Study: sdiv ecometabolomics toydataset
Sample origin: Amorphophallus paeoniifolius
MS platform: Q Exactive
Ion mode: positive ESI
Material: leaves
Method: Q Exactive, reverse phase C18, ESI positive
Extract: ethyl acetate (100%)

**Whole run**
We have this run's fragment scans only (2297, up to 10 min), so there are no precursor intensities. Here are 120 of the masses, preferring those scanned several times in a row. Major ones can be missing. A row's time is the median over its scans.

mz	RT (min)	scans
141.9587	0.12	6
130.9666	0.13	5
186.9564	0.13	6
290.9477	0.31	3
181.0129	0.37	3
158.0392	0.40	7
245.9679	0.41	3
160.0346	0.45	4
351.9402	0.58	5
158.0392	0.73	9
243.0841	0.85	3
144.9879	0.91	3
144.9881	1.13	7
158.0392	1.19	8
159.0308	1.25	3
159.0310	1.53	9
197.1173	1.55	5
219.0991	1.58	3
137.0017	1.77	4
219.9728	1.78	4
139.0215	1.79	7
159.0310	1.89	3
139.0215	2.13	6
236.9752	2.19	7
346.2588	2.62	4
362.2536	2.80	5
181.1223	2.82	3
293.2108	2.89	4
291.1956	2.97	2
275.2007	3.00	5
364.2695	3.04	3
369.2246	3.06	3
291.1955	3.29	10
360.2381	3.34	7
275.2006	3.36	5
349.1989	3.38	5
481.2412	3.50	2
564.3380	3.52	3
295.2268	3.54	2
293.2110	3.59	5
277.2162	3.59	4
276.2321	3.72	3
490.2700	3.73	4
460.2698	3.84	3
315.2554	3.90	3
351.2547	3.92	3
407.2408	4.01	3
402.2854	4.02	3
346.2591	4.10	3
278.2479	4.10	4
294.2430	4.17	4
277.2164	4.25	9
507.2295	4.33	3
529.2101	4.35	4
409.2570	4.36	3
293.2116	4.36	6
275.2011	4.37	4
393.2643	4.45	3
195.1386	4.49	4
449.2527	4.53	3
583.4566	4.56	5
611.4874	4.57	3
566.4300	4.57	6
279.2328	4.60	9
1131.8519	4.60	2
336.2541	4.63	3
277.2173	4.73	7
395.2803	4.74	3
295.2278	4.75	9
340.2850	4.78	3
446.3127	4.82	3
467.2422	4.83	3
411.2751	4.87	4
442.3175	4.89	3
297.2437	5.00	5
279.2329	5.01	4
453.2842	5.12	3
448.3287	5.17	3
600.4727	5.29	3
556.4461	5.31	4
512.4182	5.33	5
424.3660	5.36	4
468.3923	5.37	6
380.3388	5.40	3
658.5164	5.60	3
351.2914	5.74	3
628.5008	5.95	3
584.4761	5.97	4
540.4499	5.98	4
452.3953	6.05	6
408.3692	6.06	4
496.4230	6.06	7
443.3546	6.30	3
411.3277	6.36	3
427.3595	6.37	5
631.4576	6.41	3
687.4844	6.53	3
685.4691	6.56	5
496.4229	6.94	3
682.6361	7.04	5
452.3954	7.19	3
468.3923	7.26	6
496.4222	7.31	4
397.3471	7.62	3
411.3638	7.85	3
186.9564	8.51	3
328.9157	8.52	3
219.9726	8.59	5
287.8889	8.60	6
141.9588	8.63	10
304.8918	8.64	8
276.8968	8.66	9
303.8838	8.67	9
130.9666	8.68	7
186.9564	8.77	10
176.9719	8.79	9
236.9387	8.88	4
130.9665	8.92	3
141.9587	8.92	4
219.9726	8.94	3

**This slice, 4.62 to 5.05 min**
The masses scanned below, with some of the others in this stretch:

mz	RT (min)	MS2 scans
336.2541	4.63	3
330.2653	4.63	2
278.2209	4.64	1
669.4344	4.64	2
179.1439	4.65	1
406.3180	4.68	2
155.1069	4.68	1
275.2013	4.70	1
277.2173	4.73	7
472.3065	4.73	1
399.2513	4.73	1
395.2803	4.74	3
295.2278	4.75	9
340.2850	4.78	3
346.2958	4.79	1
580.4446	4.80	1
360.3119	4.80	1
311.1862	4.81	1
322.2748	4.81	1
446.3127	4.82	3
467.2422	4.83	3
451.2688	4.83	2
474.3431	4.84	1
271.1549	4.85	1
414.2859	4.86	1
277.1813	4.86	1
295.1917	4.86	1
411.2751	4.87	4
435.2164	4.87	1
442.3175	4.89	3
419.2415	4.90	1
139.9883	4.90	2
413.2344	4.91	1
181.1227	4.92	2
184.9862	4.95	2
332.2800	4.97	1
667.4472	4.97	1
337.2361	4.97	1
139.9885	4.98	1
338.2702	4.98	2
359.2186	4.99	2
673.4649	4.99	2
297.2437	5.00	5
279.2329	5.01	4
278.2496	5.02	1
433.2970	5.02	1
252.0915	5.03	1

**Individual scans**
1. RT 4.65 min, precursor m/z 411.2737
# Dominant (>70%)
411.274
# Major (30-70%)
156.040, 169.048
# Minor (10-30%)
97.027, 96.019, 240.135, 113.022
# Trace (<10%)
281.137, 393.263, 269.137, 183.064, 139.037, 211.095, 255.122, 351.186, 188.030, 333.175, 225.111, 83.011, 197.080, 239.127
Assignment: Ion C21H40NaO6+, likely [M+Na]+ of C21H40O6; structure open.
Assigned peaks:
97.027 C3H6NaO2+
113.022 C3H6NaO3+
139.037 C5H8NaO3+
169.048 C6H10NaO4+
183.064 C7H12NaO4+
255.122 C11H20NaO5+ (C10H20O lost)
269.137 C12H22NaO5+ (C9H18O lost)
281.137 C13H22NaO5+ (C8H18O lost)
393.263 C21H38NaO5+ (H2O lost)
411.274 precursor

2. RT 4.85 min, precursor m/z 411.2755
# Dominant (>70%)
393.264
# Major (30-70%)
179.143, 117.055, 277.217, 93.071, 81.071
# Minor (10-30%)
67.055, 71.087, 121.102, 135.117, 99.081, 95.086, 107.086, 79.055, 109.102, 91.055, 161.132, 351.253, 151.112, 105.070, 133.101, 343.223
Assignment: Ion formula probably C23H39O6+.
Assigned peaks:
67.055 C5H7+
71.087 C5H11+
79.055 C6H7+
81.071 C6H9+
91.055 C7H7+
93.071 C7H9+
95.086 C7H11+
99.081 C6H11O+
105.070 C8H9+
107.086 C8H11+
109.102 C8H13+
117.055 C5H9O3+
121.102 C9H13+
133.101 C10H13+
135.117 C10H15+
151.112 C10H15O+
161.132 C12H17+
179.143 C12H19O+
277.217 C18H29O2+ (C5H10O4 lost)
351.253 C21H35O4+ (C2H4O2 lost)
393.264 C23H37O5+ (H2O lost)

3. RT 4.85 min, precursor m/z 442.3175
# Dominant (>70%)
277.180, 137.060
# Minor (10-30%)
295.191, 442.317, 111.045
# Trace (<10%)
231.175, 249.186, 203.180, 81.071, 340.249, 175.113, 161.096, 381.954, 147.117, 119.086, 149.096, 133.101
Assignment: Ion C24H44NO6+, likely [M+NH4]+ of C24H40O6; structure open. A better scan would help confirm this.
Assigned peaks:
81.071 C6H9+
111.045 C6H7O2+
137.060 C8H9O2+
203.180 C15H23+
231.175 C16H23O+
249.186 C16H25O2+ (C8H19NO4 lost)
295.191 C17H27O4+ (C7H17NO2 lost)
340.249 C19H34NO4+ (C5H10O2 lost)
442.317 precursor

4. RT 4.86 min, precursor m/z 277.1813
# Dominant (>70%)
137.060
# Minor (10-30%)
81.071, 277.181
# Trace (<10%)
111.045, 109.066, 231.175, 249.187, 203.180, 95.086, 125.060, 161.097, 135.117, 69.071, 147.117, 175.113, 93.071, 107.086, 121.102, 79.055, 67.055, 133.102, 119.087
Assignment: Ion formula C17H25O3+; adduct and structure open.
Assigned peaks:
69.071 C5H9+
81.071 C6H9+ (C11H16O3 lost)
95.086 C7H11+ (C10H14O3 lost)
109.066 C7H9O+ (C10H16O2 lost)
111.045 C6H7O2+ (C11H18O lost)
125.060 C7H9O2+ (C10H16O lost)
135.117 C10H15+ (C7H10O3 lost)
137.060 C8H9O2+ (C9H16O lost)
147.117 C11H15+ (C6H10O3 lost)
161.097 C11H13O+ (C6H12O2 lost)
203.180 C15H23+ (C2H2O3 lost)
231.175 C16H23O+ (CH2O2 lost)
249.187 C16H25O2+ (CO lost)
277.181 precursor

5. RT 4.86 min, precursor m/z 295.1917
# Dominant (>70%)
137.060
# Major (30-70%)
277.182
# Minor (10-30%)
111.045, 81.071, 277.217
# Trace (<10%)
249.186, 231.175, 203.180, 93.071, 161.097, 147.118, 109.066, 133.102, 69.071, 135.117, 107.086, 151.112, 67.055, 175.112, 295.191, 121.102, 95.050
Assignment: Ion formula C17H27O4+; adduct and structure open.
Assigned peaks:
67.055 C5H7+
69.071 C5H9+
81.071 C6H9+
93.071 C7H9+
107.086 C8H11+ (C9H16O4 lost)
109.066 C7H9O+ (C10H18O3 lost)
111.045 C6H7O2+ (C11H20O2 lost)
121.102 C9H13+ (C8H14O4 lost)
133.102 C10H13+ (C7H14O4 lost)
135.117 C10H15+ (C7H12O4 lost)
137.060 C8H9O2+ (C9H18O2 lost)
147.118 C11H15+ (C6H12O4 lost)
151.112 C10H15O+ (C7H12O3 lost)
161.097 C11H13O+ (C6H14O3 lost)
175.112 C12H15O+ (C5H12O3 lost)
203.180 C15H23+ (C2H4O4 lost)
231.175 C16H23O+ (CH2O2 + H2O lost)
249.186 C16H25O2+ (CH2O2 lost)
277.182 C17H25O3+ (H2O lost)
295.191 precursor

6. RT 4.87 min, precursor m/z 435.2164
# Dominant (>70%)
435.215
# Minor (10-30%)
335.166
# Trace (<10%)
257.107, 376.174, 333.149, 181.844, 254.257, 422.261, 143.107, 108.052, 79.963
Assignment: Ion formula probably C22H36KO6+. Another ion of the same compound would help confirm this.

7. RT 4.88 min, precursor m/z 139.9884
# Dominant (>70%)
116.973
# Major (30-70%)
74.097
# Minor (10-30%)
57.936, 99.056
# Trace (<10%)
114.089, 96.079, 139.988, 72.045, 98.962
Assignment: Reads as inorganic or metal-containing ion. A better scan would help confirm this.

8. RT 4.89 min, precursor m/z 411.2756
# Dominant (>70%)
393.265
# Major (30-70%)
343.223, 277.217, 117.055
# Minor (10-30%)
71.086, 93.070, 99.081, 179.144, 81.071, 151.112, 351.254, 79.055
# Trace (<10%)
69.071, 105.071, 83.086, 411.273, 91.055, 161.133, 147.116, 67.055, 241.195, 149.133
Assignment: Ion formula probably C23H39O6+.
Assigned peaks:
67.055 C5H7+
69.071 C5H9+
71.086 C5H11+
79.055 C6H7+
81.071 C6H9+
83.086 C6H11+
91.055 C7H7+
93.070 C7H9+
99.081 C6H11O+
105.071 C8H9+
117.055 C5H9O3+
147.116 C11H15+
149.133 C11H17+
151.112 C10H15O+
161.133 C12H17+
179.144 C12H19O+
277.217 C18H29O2+ (C5H10O4 lost)
351.254 C21H35O4+ (C2H4O2 lost)
393.265 C23H37O5+ (H2O lost)
411.273 precursor

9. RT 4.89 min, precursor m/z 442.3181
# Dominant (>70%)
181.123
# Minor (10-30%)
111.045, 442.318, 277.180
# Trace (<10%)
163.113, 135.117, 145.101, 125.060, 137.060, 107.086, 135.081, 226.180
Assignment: Ion formula probably C24H44NO6+.
Assigned peaks:
107.086 C8H11+
111.045 C6H7O2+
125.060 C7H9O2+
135.117 C10H15+
137.060 C8H9O2+
145.101 C11H13+
163.113 C11H15O+
181.123 C11H17O2+
442.318 precursor

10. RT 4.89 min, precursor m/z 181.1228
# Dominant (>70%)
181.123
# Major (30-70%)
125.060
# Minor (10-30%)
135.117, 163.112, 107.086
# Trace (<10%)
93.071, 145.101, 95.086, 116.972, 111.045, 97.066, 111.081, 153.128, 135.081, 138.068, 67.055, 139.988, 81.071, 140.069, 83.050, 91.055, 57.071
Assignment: Ion formula C11H17O2+; adduct and structure open.
Assigned peaks:
57.071 C4H9+ (C7H8O2 lost)
67.055 C5H7+ (C6H10O2 lost)
81.071 C6H9+ (C5H8O2 lost)
83.050 C5H7O+ (C6H10O lost)
91.055 C7H7+ (C4H10O2 lost)
93.071 C7H9+ (C4H8O2 lost)
95.086 C7H11+ (C4H6O2 lost)
97.066 C6H9O+ (C5H8O lost)
107.086 C8H11+ (C3H6O2 lost)
111.045 C6H7O2+ (C5H10 lost)
111.081 C7H11O+ (C4H6O lost)
125.060 C7H9O2+ (C4H8 lost)
135.081 C9H11O+ (C2H6O lost)
135.117 C10H15+ (CH2O2 lost)
145.101 C11H13+ (2 H2O lost)
153.128 C10H17O+ (CO lost)
163.112 C11H15O+ (H2O lost)
181.123 precursor

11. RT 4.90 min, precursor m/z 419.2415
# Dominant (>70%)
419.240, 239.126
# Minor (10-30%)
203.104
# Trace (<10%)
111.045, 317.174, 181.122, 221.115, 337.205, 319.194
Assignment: Ion formula probably C22H36NaO6+.
Assigned peaks:
111.045 C6H7O2+
203.104 C11H16NaO2+
239.126 C11H20NaO4+ (C11H16O2 lost)
419.240 precursor

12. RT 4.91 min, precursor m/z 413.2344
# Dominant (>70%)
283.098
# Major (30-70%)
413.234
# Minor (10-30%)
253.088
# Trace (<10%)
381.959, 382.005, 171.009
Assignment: Candidate ion formulas, none certain: C25H33O5+ 0.23.

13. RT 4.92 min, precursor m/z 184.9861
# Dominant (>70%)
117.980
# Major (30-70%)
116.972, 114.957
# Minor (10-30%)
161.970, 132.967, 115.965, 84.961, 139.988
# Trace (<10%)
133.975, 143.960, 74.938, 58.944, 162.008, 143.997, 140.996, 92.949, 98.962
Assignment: Reads as inorganic or metal-containing ion.

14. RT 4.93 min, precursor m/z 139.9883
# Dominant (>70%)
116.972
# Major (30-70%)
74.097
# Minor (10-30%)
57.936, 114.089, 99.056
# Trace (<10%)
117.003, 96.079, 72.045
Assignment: Reads as inorganic or metal-containing ion. A better scan would help confirm this.

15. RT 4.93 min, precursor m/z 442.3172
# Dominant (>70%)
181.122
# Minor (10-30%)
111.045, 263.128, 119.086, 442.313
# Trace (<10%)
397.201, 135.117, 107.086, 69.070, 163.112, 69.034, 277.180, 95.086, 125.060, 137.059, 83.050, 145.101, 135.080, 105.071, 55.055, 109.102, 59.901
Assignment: Ion formula probably C24H44NO6+.
Assigned peaks:
69.034 C4H5O+
69.070 C5H9+
83.050 C5H7O+
95.086 C7H11+
107.086 C8H11+
111.045 C6H7O2+
119.086 C9H11+
125.060 C7H9O2+
135.117 C10H15+
137.059 C8H9O2+
145.101 C11H13+
163.112 C11H15O+
181.122 C11H17O2+
442.313 precursor

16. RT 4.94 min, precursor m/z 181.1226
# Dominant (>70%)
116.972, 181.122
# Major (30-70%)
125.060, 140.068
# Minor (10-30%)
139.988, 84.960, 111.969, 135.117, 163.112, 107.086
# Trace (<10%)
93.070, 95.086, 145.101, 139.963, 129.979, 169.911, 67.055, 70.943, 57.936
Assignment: Ion formula C11H17O2+; adduct and structure open. A better scan would help confirm this. Some main peaks are unassigned, so the spectrum may be mixed.

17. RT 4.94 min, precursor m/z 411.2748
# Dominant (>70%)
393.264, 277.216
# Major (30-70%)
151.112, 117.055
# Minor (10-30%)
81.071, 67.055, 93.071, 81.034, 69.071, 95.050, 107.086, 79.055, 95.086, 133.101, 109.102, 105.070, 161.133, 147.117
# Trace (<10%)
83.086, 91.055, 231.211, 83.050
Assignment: Ion formula probably C23H39O6+.
Assigned peaks:
67.055 C5H7+
69.071 C5H9+
79.055 C6H7+
81.034 C5H5O+
81.071 C6H9+
83.050 C5H7O+
83.086 C6H11+
91.055 C7H7+
93.071 C7H9+
95.050 C6H7O+
95.086 C7H11+
105.070 C8H9+
107.086 C8H11+
109.102 C8H13+
117.055 C5H9O3+
133.101 C10H13+
147.117 C11H15+
151.112 C10H15O+
161.133 C12H17+
231.211 C17H27+ (C6H12O6 lost)
277.216 C18H29O2+ (C5H10O4 lost)
393.264 C23H37O5+ (H2O lost)

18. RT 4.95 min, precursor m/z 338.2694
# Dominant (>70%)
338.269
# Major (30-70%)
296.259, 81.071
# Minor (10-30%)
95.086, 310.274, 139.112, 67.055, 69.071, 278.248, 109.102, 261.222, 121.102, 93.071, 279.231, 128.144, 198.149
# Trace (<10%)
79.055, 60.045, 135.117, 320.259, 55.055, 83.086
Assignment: Ion formula C20H36NO3+; adduct and structure open.
Assigned peaks:
55.055 C4H7+
60.045 C2H6NO+
67.055 C5H7+
69.071 C5H9+
79.055 C6H7+
81.071 C6H9+
83.086 C6H11+
93.071 C7H9+
95.086 C7H11+
109.102 C8H13+
121.102 C9H13+
128.144 C8H18N+
135.117 C10H15+
139.112 C9H15O+ (C11H21NO2 lost)
198.149 C11H20NO2+ (C9H16O lost)
261.222 C18H29O+ (C2H7NO2 lost)
278.248 C18H32NO+ (C2H4O2 lost)
279.231 C18H31O2+ (C2H5NO lost)
296.259 C18H34NO2+ (C2H2O lost)
310.274 C19H36NO2+ (CO lost)
320.259 C20H34NO2+ (H2O lost)
338.269 precursor

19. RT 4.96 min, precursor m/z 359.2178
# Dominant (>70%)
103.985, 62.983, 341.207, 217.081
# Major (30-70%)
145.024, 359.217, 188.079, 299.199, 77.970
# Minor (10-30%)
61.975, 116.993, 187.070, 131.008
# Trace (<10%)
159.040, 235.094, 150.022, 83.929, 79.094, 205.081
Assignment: Precursor loses H2O to 341.207, C2H4O2 to 299.199.

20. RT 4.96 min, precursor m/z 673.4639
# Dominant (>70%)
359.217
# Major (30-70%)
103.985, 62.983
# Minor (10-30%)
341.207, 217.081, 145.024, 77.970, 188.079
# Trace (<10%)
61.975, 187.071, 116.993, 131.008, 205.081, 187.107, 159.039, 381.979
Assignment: Ion formula probably C40H65O8+. Another ion of the same compound would help confirm this. Some main peaks are unassigned, so the spectrum may be mixed.

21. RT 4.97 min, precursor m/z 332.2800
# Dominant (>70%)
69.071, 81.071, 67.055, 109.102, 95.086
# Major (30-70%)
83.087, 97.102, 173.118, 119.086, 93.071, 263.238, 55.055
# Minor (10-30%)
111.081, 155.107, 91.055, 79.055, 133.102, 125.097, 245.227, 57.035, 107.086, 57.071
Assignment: Tentatively the lipid FA 18:1;O2 (C18H34O4, [M+NH4]+).
Assigned peaks:
55.055 C4H7+
57.035 C3H5O+
57.071 C4H9+
67.055 C5H7+
69.071 C5H9+
79.055 C6H7+
81.071 C6H9+
83.087 C6H11+
91.055 C7H7+
93.071 C7H9+
95.086 C7H11+
97.102 C7H13+
107.086 C8H11+
109.102 C8H13+
111.081 C7H11O+
119.086 C9H11+
125.097 C8H13O+
133.102 C10H13+
155.107 C9H15O2+
173.118 C9H17O3+ (C9H21NO lost)

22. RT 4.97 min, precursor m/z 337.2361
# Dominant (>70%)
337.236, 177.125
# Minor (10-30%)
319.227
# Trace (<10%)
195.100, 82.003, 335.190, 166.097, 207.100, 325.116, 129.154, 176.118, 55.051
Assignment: Elutes with scan 21, and together they fit one molecule, C18H34O4, as [M+NH4]+ there and [M+Na]+ here. The ion is then C18H34NaO4+.
Assigned peaks:
177.125 C10H18NaO+ (C8H16O3 lost)
195.100 C9H16NaO3+ (C9H18O lost)
207.100 C10H16NaO3+ (C8H18O lost)
319.227 C18H32NaO3+ (H2O lost)
337.236 precursor

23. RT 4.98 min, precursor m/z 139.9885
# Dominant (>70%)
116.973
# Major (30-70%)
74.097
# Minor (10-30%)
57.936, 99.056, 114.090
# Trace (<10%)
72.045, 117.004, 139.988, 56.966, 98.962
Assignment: Reads as inorganic or metal-containing ion. A better scan would help confirm this.

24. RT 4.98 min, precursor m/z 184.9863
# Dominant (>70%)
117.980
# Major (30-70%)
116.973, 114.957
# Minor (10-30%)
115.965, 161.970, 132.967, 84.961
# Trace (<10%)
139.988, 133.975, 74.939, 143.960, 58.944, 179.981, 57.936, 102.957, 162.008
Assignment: Reads as inorganic or metal-containing ion.

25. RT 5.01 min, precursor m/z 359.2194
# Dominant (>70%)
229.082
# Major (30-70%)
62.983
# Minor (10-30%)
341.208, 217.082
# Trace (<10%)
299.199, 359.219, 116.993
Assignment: Appears at about the same time as scan 21, and together they fit one molecule, C18H34O4, as [M+NH4]+ there and [M+2Na-H]+ here. Going by this scan only: Precursor loses H2O to 341.208. Candidate ion formulas, none certain: C20H32NaO4+ 0.17.

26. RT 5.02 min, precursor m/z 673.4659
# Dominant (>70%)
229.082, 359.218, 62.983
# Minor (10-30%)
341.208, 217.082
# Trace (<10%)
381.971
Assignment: Ion formula probably C40H65O8+. Another ion of the same compound would help confirm this. Some main peaks are unassigned, so the spectrum may be mixed.

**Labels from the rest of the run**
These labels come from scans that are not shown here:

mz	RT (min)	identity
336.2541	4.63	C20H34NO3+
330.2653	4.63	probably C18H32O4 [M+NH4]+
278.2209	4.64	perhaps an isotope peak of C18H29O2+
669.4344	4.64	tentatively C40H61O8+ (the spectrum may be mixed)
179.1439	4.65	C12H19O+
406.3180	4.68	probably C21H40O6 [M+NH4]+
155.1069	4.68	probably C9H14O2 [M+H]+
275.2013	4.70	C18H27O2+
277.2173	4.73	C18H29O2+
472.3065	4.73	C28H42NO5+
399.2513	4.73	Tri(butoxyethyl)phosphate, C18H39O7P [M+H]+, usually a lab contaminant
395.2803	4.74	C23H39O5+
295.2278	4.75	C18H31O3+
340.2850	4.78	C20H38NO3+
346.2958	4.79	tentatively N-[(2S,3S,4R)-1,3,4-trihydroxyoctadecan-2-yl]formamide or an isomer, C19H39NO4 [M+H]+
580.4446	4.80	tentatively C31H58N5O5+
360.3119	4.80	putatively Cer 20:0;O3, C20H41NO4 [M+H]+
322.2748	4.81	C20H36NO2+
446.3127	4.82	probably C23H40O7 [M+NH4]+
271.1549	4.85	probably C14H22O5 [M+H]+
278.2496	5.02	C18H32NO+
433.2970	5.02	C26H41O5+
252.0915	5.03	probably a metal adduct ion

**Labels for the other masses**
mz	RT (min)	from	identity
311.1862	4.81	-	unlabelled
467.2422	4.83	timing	probably [M+K]+ of the molecule that gives 446.3127 (C23H40O7)
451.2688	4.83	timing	probably [M+Na]+ of the molecule that gives 446.3127 (C23H40O7)
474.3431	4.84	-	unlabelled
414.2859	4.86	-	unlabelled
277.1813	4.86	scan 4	C17H25O3+
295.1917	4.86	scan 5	C17H27O4+
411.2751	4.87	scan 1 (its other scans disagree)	probably C21H40O6 [M+Na]+
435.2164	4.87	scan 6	tentatively C22H36KO6+
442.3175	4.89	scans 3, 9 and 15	probably C24H40O6 [M+NH4]+
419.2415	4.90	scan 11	tentatively C22H36NaO6+
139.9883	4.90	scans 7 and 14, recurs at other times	probably an inorganic or metal-containing ion (perhaps background, or a peak's tail)
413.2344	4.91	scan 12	unlabelled
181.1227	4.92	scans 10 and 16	C11H17O2+
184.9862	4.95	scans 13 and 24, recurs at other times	probably an inorganic or metal-containing ion (perhaps background, or a peak's tail)
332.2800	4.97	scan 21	tentatively FA 18:1;O2, C18H34O4 [M+NH4]+
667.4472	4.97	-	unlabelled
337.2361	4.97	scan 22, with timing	probably [M+Na]+ of the molecule that gives 332.2800 (tentatively FA 18:1;O2)
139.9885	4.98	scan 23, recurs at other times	probably an inorganic or metal-containing ion (perhaps background, or a peak's tail)
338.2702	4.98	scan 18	C20H36NO3+
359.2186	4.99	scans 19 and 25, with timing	probably [M+2Na-H]+ of the molecule that gives 332.2800 (tentatively FA 18:1;O2)
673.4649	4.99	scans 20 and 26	tentatively C40H65O8+ (the spectrum may be mixed)
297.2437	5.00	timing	probably [M+H-H2O]+ of the molecule that gives 332.2800 (tentatively FA 18:1;O2)
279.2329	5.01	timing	probably [M+H-2H2O]+ of the molecule that gives 332.2800 (tentatively FA 18:1;O2)

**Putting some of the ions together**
- At 4.82 min, 3 masses probably come from one molecule, C23H40O7: 446.3127 [M+NH4]+, 451.2688 [M+Na]+ and 467.2422 [M+K]+.
- At 4.97 min, 5 masses probably come from one molecule, tentatively FA 18:1;O2 (C18H34O4): 332.2800 [M+NH4]+, 337.2361 [M+Na]+, 297.2437 [M+H-H2O]+, 279.2329 [M+H-2H2O]+ and 359.2186 [M+2Na-H]+.